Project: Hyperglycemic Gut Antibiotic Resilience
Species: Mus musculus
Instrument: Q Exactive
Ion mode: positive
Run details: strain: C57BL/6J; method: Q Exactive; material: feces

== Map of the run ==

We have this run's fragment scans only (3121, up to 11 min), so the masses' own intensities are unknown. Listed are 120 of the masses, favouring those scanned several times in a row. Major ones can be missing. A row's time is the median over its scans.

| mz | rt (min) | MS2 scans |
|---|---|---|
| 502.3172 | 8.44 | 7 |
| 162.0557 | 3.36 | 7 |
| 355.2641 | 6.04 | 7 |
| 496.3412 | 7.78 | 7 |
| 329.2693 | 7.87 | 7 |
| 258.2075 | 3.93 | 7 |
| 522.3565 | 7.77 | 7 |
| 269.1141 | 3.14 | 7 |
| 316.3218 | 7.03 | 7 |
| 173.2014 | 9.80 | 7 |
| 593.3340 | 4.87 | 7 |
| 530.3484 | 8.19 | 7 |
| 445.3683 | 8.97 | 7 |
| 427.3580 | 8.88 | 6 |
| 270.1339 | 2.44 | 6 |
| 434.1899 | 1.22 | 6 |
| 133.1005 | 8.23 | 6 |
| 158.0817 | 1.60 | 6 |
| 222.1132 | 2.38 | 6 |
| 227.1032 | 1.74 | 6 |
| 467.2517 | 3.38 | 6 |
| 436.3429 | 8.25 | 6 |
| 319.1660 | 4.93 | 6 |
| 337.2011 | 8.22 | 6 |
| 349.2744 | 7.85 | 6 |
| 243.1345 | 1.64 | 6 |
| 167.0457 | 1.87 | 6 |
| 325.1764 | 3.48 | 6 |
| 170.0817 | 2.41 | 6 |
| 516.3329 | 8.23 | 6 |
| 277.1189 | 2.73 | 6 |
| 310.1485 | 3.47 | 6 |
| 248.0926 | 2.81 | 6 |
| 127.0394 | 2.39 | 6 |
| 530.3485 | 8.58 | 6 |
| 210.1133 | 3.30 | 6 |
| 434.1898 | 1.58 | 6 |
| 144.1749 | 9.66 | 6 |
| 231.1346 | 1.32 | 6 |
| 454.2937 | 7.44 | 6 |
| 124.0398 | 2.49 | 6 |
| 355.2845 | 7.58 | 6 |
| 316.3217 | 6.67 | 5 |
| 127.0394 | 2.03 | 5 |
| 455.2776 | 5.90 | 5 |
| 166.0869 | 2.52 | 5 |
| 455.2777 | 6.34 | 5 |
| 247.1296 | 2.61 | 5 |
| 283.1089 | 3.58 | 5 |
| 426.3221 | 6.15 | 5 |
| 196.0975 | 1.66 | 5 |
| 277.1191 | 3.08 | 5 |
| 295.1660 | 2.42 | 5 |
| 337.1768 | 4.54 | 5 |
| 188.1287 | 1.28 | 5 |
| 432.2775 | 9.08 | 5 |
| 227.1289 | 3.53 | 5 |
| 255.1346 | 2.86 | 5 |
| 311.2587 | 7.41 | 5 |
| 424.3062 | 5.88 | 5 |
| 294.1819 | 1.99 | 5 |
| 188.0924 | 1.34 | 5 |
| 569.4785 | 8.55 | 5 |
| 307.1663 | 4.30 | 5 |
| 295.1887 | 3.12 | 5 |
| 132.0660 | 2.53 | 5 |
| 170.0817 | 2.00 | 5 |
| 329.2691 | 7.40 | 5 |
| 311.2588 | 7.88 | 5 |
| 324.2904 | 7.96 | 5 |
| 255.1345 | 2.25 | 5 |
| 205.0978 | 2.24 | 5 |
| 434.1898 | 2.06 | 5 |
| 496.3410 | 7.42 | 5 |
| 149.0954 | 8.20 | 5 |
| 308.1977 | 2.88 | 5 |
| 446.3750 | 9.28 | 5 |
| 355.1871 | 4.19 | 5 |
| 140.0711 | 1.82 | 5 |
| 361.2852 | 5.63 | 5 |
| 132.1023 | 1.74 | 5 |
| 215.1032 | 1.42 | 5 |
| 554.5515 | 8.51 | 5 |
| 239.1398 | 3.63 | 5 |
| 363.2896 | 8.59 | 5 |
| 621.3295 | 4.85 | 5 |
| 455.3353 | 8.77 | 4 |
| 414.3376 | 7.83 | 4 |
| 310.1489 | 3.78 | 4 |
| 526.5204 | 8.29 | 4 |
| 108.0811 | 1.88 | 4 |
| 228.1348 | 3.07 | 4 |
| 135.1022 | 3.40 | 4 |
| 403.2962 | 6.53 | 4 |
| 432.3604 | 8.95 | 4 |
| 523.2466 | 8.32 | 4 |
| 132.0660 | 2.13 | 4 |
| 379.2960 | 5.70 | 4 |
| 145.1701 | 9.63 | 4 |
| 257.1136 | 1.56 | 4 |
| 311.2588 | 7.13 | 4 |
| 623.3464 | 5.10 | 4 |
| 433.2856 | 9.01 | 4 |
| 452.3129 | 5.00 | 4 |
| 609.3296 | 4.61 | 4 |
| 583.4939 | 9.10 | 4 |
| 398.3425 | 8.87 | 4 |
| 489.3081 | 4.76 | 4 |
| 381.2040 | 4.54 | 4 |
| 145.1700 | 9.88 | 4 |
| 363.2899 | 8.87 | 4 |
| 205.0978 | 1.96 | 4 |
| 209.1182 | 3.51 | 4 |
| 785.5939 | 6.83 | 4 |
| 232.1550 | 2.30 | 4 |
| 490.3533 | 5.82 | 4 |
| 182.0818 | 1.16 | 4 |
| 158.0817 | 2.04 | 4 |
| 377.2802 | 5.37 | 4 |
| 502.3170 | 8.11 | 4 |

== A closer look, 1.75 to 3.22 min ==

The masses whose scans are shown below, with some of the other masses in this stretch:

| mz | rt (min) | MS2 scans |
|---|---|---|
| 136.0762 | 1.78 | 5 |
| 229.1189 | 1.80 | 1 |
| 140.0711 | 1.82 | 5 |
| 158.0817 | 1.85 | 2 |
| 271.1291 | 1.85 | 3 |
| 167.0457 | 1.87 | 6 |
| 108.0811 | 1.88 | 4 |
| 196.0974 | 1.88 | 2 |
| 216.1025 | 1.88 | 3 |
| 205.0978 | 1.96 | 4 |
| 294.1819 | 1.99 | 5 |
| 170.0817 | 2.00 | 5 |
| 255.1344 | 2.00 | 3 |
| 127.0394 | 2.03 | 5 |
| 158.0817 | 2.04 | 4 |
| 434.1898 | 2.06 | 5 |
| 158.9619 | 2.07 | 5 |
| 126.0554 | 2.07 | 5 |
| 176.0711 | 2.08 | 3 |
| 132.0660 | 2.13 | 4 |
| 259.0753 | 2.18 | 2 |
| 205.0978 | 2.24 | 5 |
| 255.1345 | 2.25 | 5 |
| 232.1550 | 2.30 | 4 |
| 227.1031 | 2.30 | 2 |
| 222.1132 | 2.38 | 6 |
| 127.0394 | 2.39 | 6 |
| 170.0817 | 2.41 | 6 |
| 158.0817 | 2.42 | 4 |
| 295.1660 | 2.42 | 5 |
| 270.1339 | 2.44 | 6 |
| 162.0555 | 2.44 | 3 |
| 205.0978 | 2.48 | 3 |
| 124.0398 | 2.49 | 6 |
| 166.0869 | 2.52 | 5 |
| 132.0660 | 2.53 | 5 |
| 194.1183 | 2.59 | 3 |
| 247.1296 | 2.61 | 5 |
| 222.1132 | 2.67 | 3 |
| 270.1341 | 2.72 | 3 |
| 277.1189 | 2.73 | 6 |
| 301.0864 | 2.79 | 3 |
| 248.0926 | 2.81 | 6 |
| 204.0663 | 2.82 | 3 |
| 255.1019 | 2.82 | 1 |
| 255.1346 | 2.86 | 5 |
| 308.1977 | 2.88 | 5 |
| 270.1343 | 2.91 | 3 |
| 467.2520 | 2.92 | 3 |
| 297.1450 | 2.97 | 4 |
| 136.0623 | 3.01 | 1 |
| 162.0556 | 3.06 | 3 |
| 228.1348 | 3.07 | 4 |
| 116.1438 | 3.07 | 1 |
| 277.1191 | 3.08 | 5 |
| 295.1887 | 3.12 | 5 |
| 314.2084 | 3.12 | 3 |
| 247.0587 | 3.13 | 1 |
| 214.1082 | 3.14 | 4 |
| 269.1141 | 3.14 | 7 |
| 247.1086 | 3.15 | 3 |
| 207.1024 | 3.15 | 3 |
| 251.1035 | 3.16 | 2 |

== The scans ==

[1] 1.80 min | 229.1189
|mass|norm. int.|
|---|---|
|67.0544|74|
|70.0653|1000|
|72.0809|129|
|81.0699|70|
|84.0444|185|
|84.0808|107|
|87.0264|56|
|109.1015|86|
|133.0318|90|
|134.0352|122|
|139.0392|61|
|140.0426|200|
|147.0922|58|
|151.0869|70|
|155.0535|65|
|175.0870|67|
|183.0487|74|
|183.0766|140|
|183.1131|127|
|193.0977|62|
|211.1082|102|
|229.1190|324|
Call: The ion is C10H17N2O4+. Class: Carboxylic acids and derivatives.
Peak formulas, by exact mass:
- 229.1190: C10H17N2O4+ precursor
- 211.1082: C10H15N2O3+ (H2O lost)
- 193.0977: C10H13N2O2+ (2 H2O lost)
- 183.1131: C9H15N2O2+ (CH2O2 lost)
- 183.0766: C8H11N2O3+ (C2H6O lost)
- 175.0870: C10H11N2O+ (3 H2O lost)
- 151.0869: C8H11N2O+ (C2H6O3 lost)
- 147.0922: C9H11N2+
- 139.0392: C7H7O3+ (C3H10N2O lost)
- 109.1015: C8H13+
- 84.0808: C5H10N+
- 84.0444: C4H6NO+
- 81.0699: C6H9+
- 72.0809: C4H10N+
- 70.0653: C4H8N+
- 67.0544: C5H7+

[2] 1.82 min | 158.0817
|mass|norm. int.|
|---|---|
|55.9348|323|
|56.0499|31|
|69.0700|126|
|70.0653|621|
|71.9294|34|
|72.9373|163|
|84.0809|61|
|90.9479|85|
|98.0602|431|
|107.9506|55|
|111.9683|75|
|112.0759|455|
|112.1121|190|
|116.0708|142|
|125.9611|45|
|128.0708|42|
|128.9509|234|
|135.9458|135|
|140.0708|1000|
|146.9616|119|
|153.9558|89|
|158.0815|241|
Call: [M+H]+ of C7H11NO3, probably N-acetylproline, CC(=O)N1CCCC1C(=O)O. Class: Carboxylic acids and derivatives.
Peak formulas, by exact mass:
- 158.0815: C7H12NO3+ precursor
- 140.0708: C7H10NO2+ (H2O lost)
- 128.0708: C6H10NO2+ (CH2O lost)
- 116.0708: C5H10NO2+ (C2H2O lost)
- 112.0759: C6H10NO+ (CH2O2 lost)
- 98.0602: C5H8NO+ (C2H4O2 lost)
- 84.0809: C5H10N+ (C2H2O3 lost)
- 70.0653: C4H8N+ pyrrolinium (proline/pyrrolidine immonium)
- 69.0700: C5H9+ (C2H3NO3 lost)
Chance of each structure for C7H11NO3 [M+H]+:
- N-acetylproline, CC(=O)N1CCCC1C(=O)O (80%)
- other (20%)

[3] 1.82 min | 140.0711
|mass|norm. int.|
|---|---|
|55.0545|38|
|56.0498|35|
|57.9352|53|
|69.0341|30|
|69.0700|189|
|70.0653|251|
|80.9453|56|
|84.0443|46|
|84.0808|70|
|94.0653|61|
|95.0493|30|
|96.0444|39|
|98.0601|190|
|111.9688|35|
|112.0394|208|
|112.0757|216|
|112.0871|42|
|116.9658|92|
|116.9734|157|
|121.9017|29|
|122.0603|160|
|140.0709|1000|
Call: Elutes with scan 2, and the two masses fit one molecule, C7H11NO3, as [M+H]+ there and [M+H-H2O]+ here. The ion is then C7H10NO2+.
Peak formulas, by exact mass:
- 140.0709: C7H10NO2+ precursor
- 122.0603: C7H8NO+ (H2O lost)
- 112.0757: C6H10NO+ (CO lost)
- 112.0394: C5H6NO2+ (C2H4 lost)
- 98.0601: C5H8NO+ (C2H2O lost)
- 96.0444: C5H6NO+ (C2H4O lost)
- 95.0493: C6H7O+ (CH3NO lost)
- 94.0653: C6H8N+ (CH2O2 lost)
- 84.0808: C5H10N+ (C2O2 lost)
- 84.0443: C4H6NO+ (C3H4O lost)
- 70.0653: C4H8N+ (C3H2O2 lost)
- 69.0700: C5H9+ (C2HNO2 lost)
- 69.0341: C4H5O+ (C3H5NO lost)
- 56.0498: C3H6N+ (C4H4O2 lost)
- 55.0545: C4H7+ (C3H3NO2 lost)

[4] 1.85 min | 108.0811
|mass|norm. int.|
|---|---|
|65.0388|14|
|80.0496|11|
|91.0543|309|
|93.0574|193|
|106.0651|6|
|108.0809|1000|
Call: Likely formula C7H9N ([M+H]+, ion C7H10N+). Class: Benzene and substituted derivatives.
Peak formulas, by exact mass:
- 108.0809: C7H10N+ precursor
- 93.0574: C6H7N+•
- 91.0543: C7H7+ (NH3 lost)
- 65.0388: C5H5+ (C2H5N lost)
Chance of each structure for C7H9N [M+H]+:
- o-Toluidine, Cc1ccccc1N (17%)
- 4-Methylaniline, Cc1ccc(N)cc1 (13%)
- other (70%)

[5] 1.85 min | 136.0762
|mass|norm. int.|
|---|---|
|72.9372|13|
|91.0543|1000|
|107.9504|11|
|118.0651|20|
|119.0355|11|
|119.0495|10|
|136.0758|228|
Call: The ion is C8H10NO+. Class: Benzene and substituted derivatives.
Peak formulas, by exact mass:
- 136.0758: C8H10NO+ precursor
- 91.0543: C7H7+ (CH3NO lost)

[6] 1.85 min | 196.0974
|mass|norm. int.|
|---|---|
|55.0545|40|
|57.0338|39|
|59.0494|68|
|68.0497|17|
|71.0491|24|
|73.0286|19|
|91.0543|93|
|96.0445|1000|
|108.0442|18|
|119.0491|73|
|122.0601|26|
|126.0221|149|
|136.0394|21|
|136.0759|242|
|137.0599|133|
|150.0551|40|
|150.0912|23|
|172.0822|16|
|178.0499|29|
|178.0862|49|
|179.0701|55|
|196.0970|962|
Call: The ion is C10H14NO3+.
Peak formulas, by exact mass:
- 196.0970: C10H14NO3+ precursor
- 179.0701: C10H11O3+ (NH3 lost)
- 178.0862: C10H12NO2+ (H2O lost)
- 137.0599: C8H9O2+ (C2H5NO lost)
- 136.0759: C8H10NO+ (C2H4O2 lost)
- 119.0491: C8H7O+ (C2H7NO2 lost)
- 96.0445: C5H6NO+
- 91.0543: C7H7+
- 59.0494: C3H7O+

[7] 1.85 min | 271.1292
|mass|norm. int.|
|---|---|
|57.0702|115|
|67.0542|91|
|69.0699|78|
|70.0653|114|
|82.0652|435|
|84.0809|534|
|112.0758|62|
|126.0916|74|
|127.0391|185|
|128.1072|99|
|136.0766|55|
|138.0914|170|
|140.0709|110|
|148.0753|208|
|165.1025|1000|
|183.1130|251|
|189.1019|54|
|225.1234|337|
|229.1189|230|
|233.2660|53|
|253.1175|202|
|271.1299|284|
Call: The ion is C12H19N2O5+. Class: Carboxylic acids and derivatives.
Peak formulas, by exact mass:
- 271.1299: C12H19N2O5+ precursor
- 229.1189: C10H17N2O4+ (C2H2O lost)
- 225.1234: C11H17N2O3+ (CH2O2 lost)
- 189.1019: C11H13N2O+
- 183.1130: C9H15N2O2+ (C3H4O3 lost)
- 165.1025: C9H13N2O+
- 148.0753: C9H10NO+
- 140.0709: C7H10NO2+
- 138.0914: C8H12NO+
- 136.0766: C8H10NO+
- 128.1072: C7H14NO+
- 127.0391: C6H7O3+
- 126.0916: C7H12NO+
- 112.0758: C6H10NO+
- 84.0809: C5H10N+
- 82.0652: C5H8N+
- 70.0653: C4H8N+
- 69.0699: C5H9+
- 67.0542: C5H7+
- 57.0702: C4H9+

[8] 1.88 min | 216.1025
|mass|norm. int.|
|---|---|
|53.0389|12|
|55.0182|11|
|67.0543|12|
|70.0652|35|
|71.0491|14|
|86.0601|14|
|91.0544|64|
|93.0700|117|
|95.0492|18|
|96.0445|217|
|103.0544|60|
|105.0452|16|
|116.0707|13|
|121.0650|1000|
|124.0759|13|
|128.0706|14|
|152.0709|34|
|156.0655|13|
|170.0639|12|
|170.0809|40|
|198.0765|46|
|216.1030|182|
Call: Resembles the [M+H-H2O]+ spectrum of FA 8:2;O amide of tyramine (m/z 258.1489); the precursor differs by -C3H6. That gives C13H14NO2+. The formula is firmer than the structure.
Peak formulas, by exact mass:
- 216.1030: C13H14NO2+ precursor
- 121.0650: C8H9O+ (C5H5NO lost)
- 103.0544: C8H7+
- 96.0445: C5H6NO+
- 95.0492: C6H7O+
- 93.0700: C7H9+
- 91.0544: C7H7+
- 53.0389: C4H5+

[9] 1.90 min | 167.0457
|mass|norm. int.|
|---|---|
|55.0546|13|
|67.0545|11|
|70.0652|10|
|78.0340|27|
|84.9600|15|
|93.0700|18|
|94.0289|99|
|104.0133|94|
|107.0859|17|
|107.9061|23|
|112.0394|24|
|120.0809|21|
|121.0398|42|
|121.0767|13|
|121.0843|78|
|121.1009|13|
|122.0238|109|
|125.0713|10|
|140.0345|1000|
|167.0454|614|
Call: Likely formula C7H6N2O3 ([M+H]+, ion C7H7N2O3+). Class: Pyridines and derivatives.
Peak formulas, by exact mass:
- 167.0454: C7H7N2O3+ precursor
- 140.0345: C6H6NO3+ (HCN lost)
- 122.0238: C6H4NO2+ (CH3NO lost)
- 121.0398: C6H5N2O+ (CH2O2 lost)
- 94.0289: C5H4NO+ (C2H3NO2 lost)
Chance of each structure for C7H6N2O3 [M+H]+:
- 6-carbamoylpyridine-2-carboxylic acid, NC(=O)c1cccc(C(=O)O)n1 (14%)
- 2-carbamoylpyridine-4-carboxylic acid, NC(=O)c1cc(C(=O)O)ccn1 (5%)
- other (81%)

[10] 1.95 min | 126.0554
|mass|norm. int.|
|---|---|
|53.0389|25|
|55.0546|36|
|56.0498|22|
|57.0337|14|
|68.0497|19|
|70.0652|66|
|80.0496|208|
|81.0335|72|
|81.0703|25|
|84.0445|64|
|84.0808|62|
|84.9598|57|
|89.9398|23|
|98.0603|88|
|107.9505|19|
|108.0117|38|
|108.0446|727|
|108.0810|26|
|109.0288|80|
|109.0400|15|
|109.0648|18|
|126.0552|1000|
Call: The ion is C6H8NO2+. Possibly formed in the source.
Peak formulas, by exact mass:
- 126.0552: C6H8NO2+ precursor
- 109.0288: C6H5O2+ (NH3 lost)
- 108.0446: C6H6NO+ (H2O lost)
- 98.0603: C5H8NO+ (CO lost)
- 84.0445: C4H6NO+ (C2H2O lost)
- 81.0335: C5H5O+ (CH3NO lost)
- 80.0496: C5H6N+ (CH2O2 lost)
- 70.0652: C4H8N+ (C2O2 lost)
- 55.0546: C4H7+ (C2HNO2 lost)

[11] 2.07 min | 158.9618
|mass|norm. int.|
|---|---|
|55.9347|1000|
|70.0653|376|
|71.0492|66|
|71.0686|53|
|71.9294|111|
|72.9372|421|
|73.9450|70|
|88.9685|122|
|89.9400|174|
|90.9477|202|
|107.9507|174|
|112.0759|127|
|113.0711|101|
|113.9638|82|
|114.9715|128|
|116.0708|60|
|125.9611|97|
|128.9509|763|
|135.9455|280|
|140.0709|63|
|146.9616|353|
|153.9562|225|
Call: Reads as salt cluster ion.

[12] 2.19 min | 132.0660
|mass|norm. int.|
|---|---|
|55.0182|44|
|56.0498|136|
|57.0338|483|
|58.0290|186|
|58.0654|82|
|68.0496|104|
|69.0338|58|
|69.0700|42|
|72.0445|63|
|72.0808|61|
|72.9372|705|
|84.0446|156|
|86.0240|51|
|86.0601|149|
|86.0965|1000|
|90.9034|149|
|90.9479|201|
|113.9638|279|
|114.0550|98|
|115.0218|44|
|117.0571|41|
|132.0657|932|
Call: Likely formula C5H9NO3 ([M+H]+, ion C5H10NO3+).

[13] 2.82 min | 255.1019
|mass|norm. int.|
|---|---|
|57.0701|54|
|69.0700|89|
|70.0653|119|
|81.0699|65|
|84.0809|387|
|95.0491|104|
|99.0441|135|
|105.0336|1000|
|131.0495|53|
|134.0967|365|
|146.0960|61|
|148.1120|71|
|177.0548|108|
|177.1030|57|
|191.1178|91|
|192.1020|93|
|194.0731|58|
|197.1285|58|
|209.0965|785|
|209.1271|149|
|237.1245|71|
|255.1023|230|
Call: Losses from the precursor: CH2O2 to 209.0965, C6H6 to 177.0548. Low-mass fragments fit 148.1120 C10H14N+, 146.0960 C10H12N+, 134.0967 C9H12N+, 95.0491 C6H7O+, 84.0809 C5H10N+, 81.0699 C6H9+, 70.0653 C4H8N+, 69.0700 C5H9+, 57.0701 C4H9+.

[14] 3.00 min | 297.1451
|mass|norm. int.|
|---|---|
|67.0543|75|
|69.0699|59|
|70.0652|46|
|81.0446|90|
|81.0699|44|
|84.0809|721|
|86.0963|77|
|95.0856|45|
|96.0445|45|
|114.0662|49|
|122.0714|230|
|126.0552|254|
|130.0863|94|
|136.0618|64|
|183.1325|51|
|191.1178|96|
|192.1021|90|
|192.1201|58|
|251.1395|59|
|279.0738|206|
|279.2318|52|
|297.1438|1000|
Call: Likely formula C14H20N2O5 ([M+H]+, ion C14H21N2O5+). Class: Carboxylic acids and derivatives.
Peak formulas, by exact mass:
- 297.1438: C14H21N2O5+ precursor
- 251.1395: C13H19N2O3+ (CH2O2 lost)
- 192.1021: C11H14NO2+
- 191.1178: C11H15N2O+
- 130.0863: C6H12NO2+
- 126.0552: C6H8NO2+
- 96.0445: C5H6NO+
- 95.0856: C7H11+
- 86.0963: C5H12N+
- 84.0809: C5H10N+
- 81.0699: C6H9+
- 81.0446: C4H5N2+
- 70.0652: C4H8N+
- 69.0699: C5H9+
- 67.0543: C5H7+
Chance of each structure for C14H20N2O5 [M+H]+:
- CC(=O)NC(CCCCn1ccc(=O)c(O)c1C)C(=O)O (in silico) (10%)
- CC(=O)NC(CCCCn1cc(O)c(=O)cc1C)C(=O)O (in silico) (7%)
- other (83%)

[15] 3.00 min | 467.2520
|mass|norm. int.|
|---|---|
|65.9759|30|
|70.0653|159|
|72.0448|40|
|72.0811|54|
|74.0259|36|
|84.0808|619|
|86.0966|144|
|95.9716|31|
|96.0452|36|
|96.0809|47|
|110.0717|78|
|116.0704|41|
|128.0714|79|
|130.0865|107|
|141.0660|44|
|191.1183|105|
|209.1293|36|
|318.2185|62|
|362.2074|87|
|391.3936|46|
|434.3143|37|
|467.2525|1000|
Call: Low-mass fragments fit 141.0660 C6H9N2O2+, 130.0865 C6H12NO2+, 128.0714 C6H10NO2+, 116.0704 C5H10NO2+, 110.0717 C5H8N3+, 96.0809 C6H10N+, 86.0966 C5H12N+, 84.0808 C5H10N+, 72.0811 C4H10N+, 72.0448 C3H6NO+, 70.0653 C4H8N+.

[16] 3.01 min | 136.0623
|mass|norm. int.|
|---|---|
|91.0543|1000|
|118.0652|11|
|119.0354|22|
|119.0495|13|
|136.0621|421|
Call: Ion formula probably C5H6N5+. Much of the strong signal is not assigned to this ion.

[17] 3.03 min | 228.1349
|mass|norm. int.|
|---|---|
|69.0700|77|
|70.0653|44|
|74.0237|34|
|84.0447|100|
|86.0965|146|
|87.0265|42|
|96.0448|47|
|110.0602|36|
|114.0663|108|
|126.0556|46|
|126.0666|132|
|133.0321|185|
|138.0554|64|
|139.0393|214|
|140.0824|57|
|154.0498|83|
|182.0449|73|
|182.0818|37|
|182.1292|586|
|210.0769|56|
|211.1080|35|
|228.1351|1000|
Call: Likely formula C10H17N3O3 ([M+H]+, ion C10H18N3O3+). Class: Carboxylic acids and derivatives.
Peak formulas, by exact mass:
- 228.1351: C10H18N3O3+ precursor
- 211.1080: C10H15N2O3+ (NH3 lost)
- 182.1292: C9H16N3O+ (CH2O2 lost)
- 182.0818: C9H12NO3+ (CH6N2 lost)
- 154.0498: C7H8NO3+ (C3H10N2 lost)
- 140.0824: C6H10N3O+ (C4H8O2 lost)
- 139.0393: C7H7O3+ (C3H11N3 lost)
- 138.0554: C7H8NO2+ (C3H10N2O lost)
- 126.0666: C5H8N3O+
- 126.0556: C6H8NO2+
- 114.0663: C4H8N3O+
- 110.0602: C6H8NO+
- 96.0448: C5H6NO+
- 86.0965: C5H12N+
- 84.0447: C4H6NO+
- 74.0237: C2H4NO2+
- 70.0653: C4H8N+
- 69.0700: C5H9+

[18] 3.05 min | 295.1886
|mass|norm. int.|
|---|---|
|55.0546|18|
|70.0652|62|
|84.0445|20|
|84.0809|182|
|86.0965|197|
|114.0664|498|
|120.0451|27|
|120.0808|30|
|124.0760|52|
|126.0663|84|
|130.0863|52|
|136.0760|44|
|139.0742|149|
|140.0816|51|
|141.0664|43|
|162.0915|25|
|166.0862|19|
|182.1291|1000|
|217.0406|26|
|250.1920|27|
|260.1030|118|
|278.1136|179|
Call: Low-mass fragments fit 140.0816 C6H10N3O+, 130.0863 C6H12NO2+, 126.0663 C5H8N3O+, 114.0664 C4H8N3O+, 86.0965 C5H12N+, 84.0809 C5H10N+, 70.0652 C4H8N+. Ranked ion formulas (unconfirmed): C13H23N6O2+ 0.11.

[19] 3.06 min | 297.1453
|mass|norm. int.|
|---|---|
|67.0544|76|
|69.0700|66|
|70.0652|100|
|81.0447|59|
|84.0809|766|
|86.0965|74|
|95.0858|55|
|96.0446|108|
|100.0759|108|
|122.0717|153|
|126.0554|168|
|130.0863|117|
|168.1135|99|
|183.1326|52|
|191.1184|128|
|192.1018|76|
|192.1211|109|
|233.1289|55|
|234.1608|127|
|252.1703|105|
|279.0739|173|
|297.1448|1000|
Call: Likely formula C14H20N2O5 ([M+H]+, ion C14H21N2O5+). Class: Carboxylic acids and derivatives. A better scan would help confirm this.
Peak formulas, by exact mass:
- 297.1448: C14H21N2O5+ precursor
- 233.1289: C13H17N2O2+ (CH2O2 + H2O lost)
- 192.1018: C11H14NO2+
- 191.1184: C11H15N2O+
- 130.0863: C6H12NO2+
- 126.0554: C6H8NO2+
- 100.0759: C5H10NO+
- 96.0446: C5H6NO+
- 95.0858: C7H11+
- 86.0965: C5H12N+
- 84.0809: C5H10N+
- 81.0447: C4H5N2+
- 70.0652: C4H8N+
- 69.0700: C5H9+
- 67.0544: C5H7+

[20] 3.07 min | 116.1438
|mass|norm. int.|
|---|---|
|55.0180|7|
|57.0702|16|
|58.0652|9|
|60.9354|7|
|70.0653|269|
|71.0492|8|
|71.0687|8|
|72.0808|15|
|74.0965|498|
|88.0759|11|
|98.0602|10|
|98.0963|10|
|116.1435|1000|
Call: Likely formula C7H17N ([M+H]+, ion C7H18N+). Class: Organonitrogen compounds.
Peak formulas, by exact mass:
- 116.1435: C7H18N+ precursor
- 74.0965: C4H12N+ (C3H6 lost)

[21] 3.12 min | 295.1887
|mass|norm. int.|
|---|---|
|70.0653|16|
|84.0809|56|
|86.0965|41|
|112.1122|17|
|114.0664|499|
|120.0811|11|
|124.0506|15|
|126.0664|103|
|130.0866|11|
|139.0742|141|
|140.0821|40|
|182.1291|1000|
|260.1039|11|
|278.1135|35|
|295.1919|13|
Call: Low-mass fragments fit 126.0664 C5H8N3O+, 114.0664 C4H8N3O+, 84.0809 C5H10N+. Ranked ion formulas (unconfirmed): C13H23N6O2+ 0.22.

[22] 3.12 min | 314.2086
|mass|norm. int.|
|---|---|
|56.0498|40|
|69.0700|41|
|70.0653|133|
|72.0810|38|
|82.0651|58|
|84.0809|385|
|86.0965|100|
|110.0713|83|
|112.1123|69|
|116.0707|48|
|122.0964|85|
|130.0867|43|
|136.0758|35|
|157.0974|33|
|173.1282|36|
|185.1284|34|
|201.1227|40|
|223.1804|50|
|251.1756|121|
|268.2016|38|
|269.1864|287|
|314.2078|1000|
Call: Ion formula probably C15H28N3O4+. The call may need more than this one scan.
Peak formulas, by exact mass:
- 314.2078: C15H28N3O4+ precursor
- 269.1864: C14H25N2O3+ (CH3NO lost)
- 268.2016: C14H26N3O2+ (CH2O2 lost)
- 251.1756: C14H23N2O2+ (CH5NO2 lost)
- 223.1804: C13H23N2O+ (C2H5NO3 lost)
- 201.1227: C9H17N2O3+
- 185.1284: C9H17N2O2+
- 173.1282: C8H17N2O2+
- 157.0974: C7H13N2O2+
- 136.0758: C8H10NO+
- 130.0867: C6H12NO2+
- 122.0964: C8H12N+
- 116.0707: C5H10NO2+
- 112.1123: C7H14N+
- 110.0713: C5H8N3+
- 86.0965: C5H12N+
- 84.0809: C5H10N+
- 82.0651: C5H8N+
- 72.0810: C4H10N+
- 70.0653: C4H8N+
- 69.0700: C5H9+
- 56.0498: C3H6N+
Chance of each structure for C15H27N3O4 [M+H]+:
- Val-Val-Pro, CC(C)C(N)C(=O)NC(C(=O)N1CCCC1C(=O)O)C(C)C (32%)
- other (68%)

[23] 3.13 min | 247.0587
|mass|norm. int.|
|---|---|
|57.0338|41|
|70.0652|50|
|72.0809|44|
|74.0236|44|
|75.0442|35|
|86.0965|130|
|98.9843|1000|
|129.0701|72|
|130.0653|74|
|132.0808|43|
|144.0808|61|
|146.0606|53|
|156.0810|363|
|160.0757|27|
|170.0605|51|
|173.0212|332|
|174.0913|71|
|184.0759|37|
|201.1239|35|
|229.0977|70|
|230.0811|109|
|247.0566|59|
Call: Low-mass fragments fit 129.0701 C10H9+, 86.0965 C5H12N+, 70.0652 C4H8N+.

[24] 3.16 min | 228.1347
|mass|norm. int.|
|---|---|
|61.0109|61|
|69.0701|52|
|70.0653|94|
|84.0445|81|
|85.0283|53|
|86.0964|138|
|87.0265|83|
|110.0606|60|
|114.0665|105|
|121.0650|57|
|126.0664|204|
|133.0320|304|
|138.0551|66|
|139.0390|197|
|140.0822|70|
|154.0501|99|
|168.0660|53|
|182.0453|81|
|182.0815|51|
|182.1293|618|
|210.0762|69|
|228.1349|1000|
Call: Likely formula C10H17N3O3 ([M+H]+, ion C10H18N3O3+). Class: Carboxylic acids and derivatives.
Peak formulas, by exact mass:
- 228.1349: C10H18N3O3+ precursor
- 182.1293: C9H16N3O+ (CH2O2 lost)
- 182.0815: C9H12NO3+ (CH6N2 lost)
- 168.0660: C8H10NO3+ (C2H8N2 lost)
- 154.0501: C7H8NO3+ (C3H10N2 lost)
- 140.0822: C6H10N3O+ (C4H8O2 lost)
- 139.0390: C7H7O3+ (C3H11N3 lost)
- 138.0551: C7H8NO2+ (C3H10N2O lost)
- 126.0664: C5H8N3O+
- 121.0650: C8H9O+
- 114.0665: C4H8N3O+
- 110.0606: C6H8NO+
- 86.0964: C5H12N+
- 85.0283: C4H5O2+
- 84.0445: C4H6NO+
- 70.0653: C4H8N+
- 69.0701: C5H9+

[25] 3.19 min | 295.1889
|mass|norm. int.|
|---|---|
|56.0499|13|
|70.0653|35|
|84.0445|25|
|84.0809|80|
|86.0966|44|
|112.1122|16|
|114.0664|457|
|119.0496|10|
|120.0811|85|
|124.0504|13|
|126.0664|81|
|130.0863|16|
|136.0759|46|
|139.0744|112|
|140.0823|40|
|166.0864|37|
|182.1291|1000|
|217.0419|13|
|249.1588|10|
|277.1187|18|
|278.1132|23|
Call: Low-mass fragments fit 126.0664 C5H8N3O+, 120.0811 C8H10N+, 114.0664 C4H8N3O+, 84.0809 C5H10N+.

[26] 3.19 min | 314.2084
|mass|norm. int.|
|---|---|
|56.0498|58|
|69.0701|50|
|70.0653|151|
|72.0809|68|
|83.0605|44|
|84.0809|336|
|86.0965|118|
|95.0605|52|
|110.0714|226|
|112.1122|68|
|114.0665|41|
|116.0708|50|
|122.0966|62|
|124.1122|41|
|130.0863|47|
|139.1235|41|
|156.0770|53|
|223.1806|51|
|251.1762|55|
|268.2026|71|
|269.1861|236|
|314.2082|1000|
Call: Ion formula probably C15H28N3O4+. The call may need more than this one scan.
Peak formulas, by exact mass:
- 314.2082: C15H28N3O4+ precursor
- 269.1861: C14H25N2O3+ (CH3NO lost)
- 268.2026: C14H26N3O2+ (CH2O2 lost)
- 251.1762: C14H23N2O2+ (CH5NO2 lost)
- 223.1806: C13H23N2O+ (C2H5NO3 lost)
- 156.0770: C6H10N3O2+
- 139.1235: C8H15N2+
- 130.0863: C6H12NO2+
- 124.1122: C8H14N+
- 122.0966: C8H12N+
- 116.0708: C5H10NO2+
- 114.0665: C4H8N3O+
- 112.1122: C7H14N+
- 110.0714: C5H8N3+
- 95.0605: C5H7N2+
- 86.0965: C5H12N+
- 84.0809: C5H10N+
- 83.0605: C4H7N2+
- 72.0809: C4H10N+
- 70.0653: C4H8N+
- 69.0701: C5H9+
- 56.0498: C3H6N+

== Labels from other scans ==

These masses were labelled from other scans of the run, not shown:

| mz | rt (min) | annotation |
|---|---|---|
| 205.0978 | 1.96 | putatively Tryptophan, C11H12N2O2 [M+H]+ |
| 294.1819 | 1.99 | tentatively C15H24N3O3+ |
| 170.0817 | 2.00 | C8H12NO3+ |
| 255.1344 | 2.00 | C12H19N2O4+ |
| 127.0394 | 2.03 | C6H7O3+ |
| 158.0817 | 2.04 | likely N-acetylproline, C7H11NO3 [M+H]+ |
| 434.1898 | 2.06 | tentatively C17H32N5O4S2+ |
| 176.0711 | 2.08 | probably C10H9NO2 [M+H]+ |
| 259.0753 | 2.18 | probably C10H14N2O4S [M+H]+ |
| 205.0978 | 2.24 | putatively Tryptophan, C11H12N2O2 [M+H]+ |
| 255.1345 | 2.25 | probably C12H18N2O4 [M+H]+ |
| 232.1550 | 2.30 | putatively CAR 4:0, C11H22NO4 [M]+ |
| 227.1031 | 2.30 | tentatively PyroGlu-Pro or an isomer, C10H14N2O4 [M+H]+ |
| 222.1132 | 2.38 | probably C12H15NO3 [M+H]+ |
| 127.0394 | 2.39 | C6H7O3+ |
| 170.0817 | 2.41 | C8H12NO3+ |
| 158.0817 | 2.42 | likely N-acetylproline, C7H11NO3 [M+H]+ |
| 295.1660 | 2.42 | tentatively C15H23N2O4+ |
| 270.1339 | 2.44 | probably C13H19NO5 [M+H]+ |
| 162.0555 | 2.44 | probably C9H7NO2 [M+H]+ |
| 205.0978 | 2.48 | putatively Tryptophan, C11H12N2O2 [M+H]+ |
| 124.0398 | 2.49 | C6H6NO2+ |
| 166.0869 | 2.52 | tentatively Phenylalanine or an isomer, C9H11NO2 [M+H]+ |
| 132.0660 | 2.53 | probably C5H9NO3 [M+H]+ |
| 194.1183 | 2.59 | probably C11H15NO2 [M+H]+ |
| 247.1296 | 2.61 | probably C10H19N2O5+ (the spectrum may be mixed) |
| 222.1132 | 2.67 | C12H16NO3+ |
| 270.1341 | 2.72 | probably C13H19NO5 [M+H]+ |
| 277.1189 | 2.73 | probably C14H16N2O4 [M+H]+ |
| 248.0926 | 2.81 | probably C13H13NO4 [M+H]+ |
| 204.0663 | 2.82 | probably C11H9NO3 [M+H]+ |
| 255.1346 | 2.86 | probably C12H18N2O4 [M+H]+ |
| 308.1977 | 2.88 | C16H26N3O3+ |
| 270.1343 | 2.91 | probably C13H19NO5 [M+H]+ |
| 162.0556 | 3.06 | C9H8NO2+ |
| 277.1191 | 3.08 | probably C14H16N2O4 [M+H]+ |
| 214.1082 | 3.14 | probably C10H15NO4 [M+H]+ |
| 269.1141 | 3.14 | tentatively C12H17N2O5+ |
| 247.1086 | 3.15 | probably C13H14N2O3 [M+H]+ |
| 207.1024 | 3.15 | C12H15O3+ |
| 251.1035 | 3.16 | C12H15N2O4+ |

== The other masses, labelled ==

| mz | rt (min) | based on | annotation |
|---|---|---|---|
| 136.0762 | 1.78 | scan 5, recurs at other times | C8H10NO+ (perhaps background, or a peak's tail) |
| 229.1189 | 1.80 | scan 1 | C10H17N2O4+ |
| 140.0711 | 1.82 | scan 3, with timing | probably [M+H-H2O]+ of the molecule that gives 158.0817 (likely N-acetylproline) |
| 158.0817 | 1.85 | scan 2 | likely N-acetylproline, C7H11NO3 [M+H]+ |
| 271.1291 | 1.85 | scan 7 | C12H19N2O5+ |
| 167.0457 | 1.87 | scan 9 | probably C7H6N2O3 [M+H]+ |
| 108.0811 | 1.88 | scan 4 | probably C7H9N [M+H]+ |
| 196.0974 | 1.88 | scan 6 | C10H14NO3+ |
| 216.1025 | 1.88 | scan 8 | C13H14NO2+ |
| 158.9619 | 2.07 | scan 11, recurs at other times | probably a salt cluster ion (perhaps background, or a peak's tail) |
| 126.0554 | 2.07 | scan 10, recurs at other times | C6H8NO2+ (perhaps background, or a peak's tail) |
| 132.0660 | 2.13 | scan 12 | probably C5H9NO3 [M+H]+ |
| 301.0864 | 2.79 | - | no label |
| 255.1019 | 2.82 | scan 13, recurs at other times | no label (perhaps background, or a peak's tail) |
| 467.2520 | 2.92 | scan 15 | no label |
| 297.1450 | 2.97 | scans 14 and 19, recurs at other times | probably C14H20N2O5 [M+H]+ (perhaps background, or a peak's tail) |
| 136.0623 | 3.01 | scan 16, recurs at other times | tentatively C5H6N5+ (the spectrum may be mixed) (perhaps background, or a peak's tail) |
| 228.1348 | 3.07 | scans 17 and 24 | probably C10H17N3O3 [M+H]+ |
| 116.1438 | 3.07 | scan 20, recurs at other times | probably C7H17N [M+H]+ (perhaps background, or a peak's tail) |
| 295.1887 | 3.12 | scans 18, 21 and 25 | no label |
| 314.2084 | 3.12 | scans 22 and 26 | tentatively C15H28N3O4+ |
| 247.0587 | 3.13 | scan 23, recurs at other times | no label (perhaps background, or a peak's tail) |

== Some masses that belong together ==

- At 1.85 min, 2 masses probably come from one molecule, likely N-acetylproline (C7H11NO3): 158.0817 [M+H]+ and 140.0711 [M+H-H2O]+.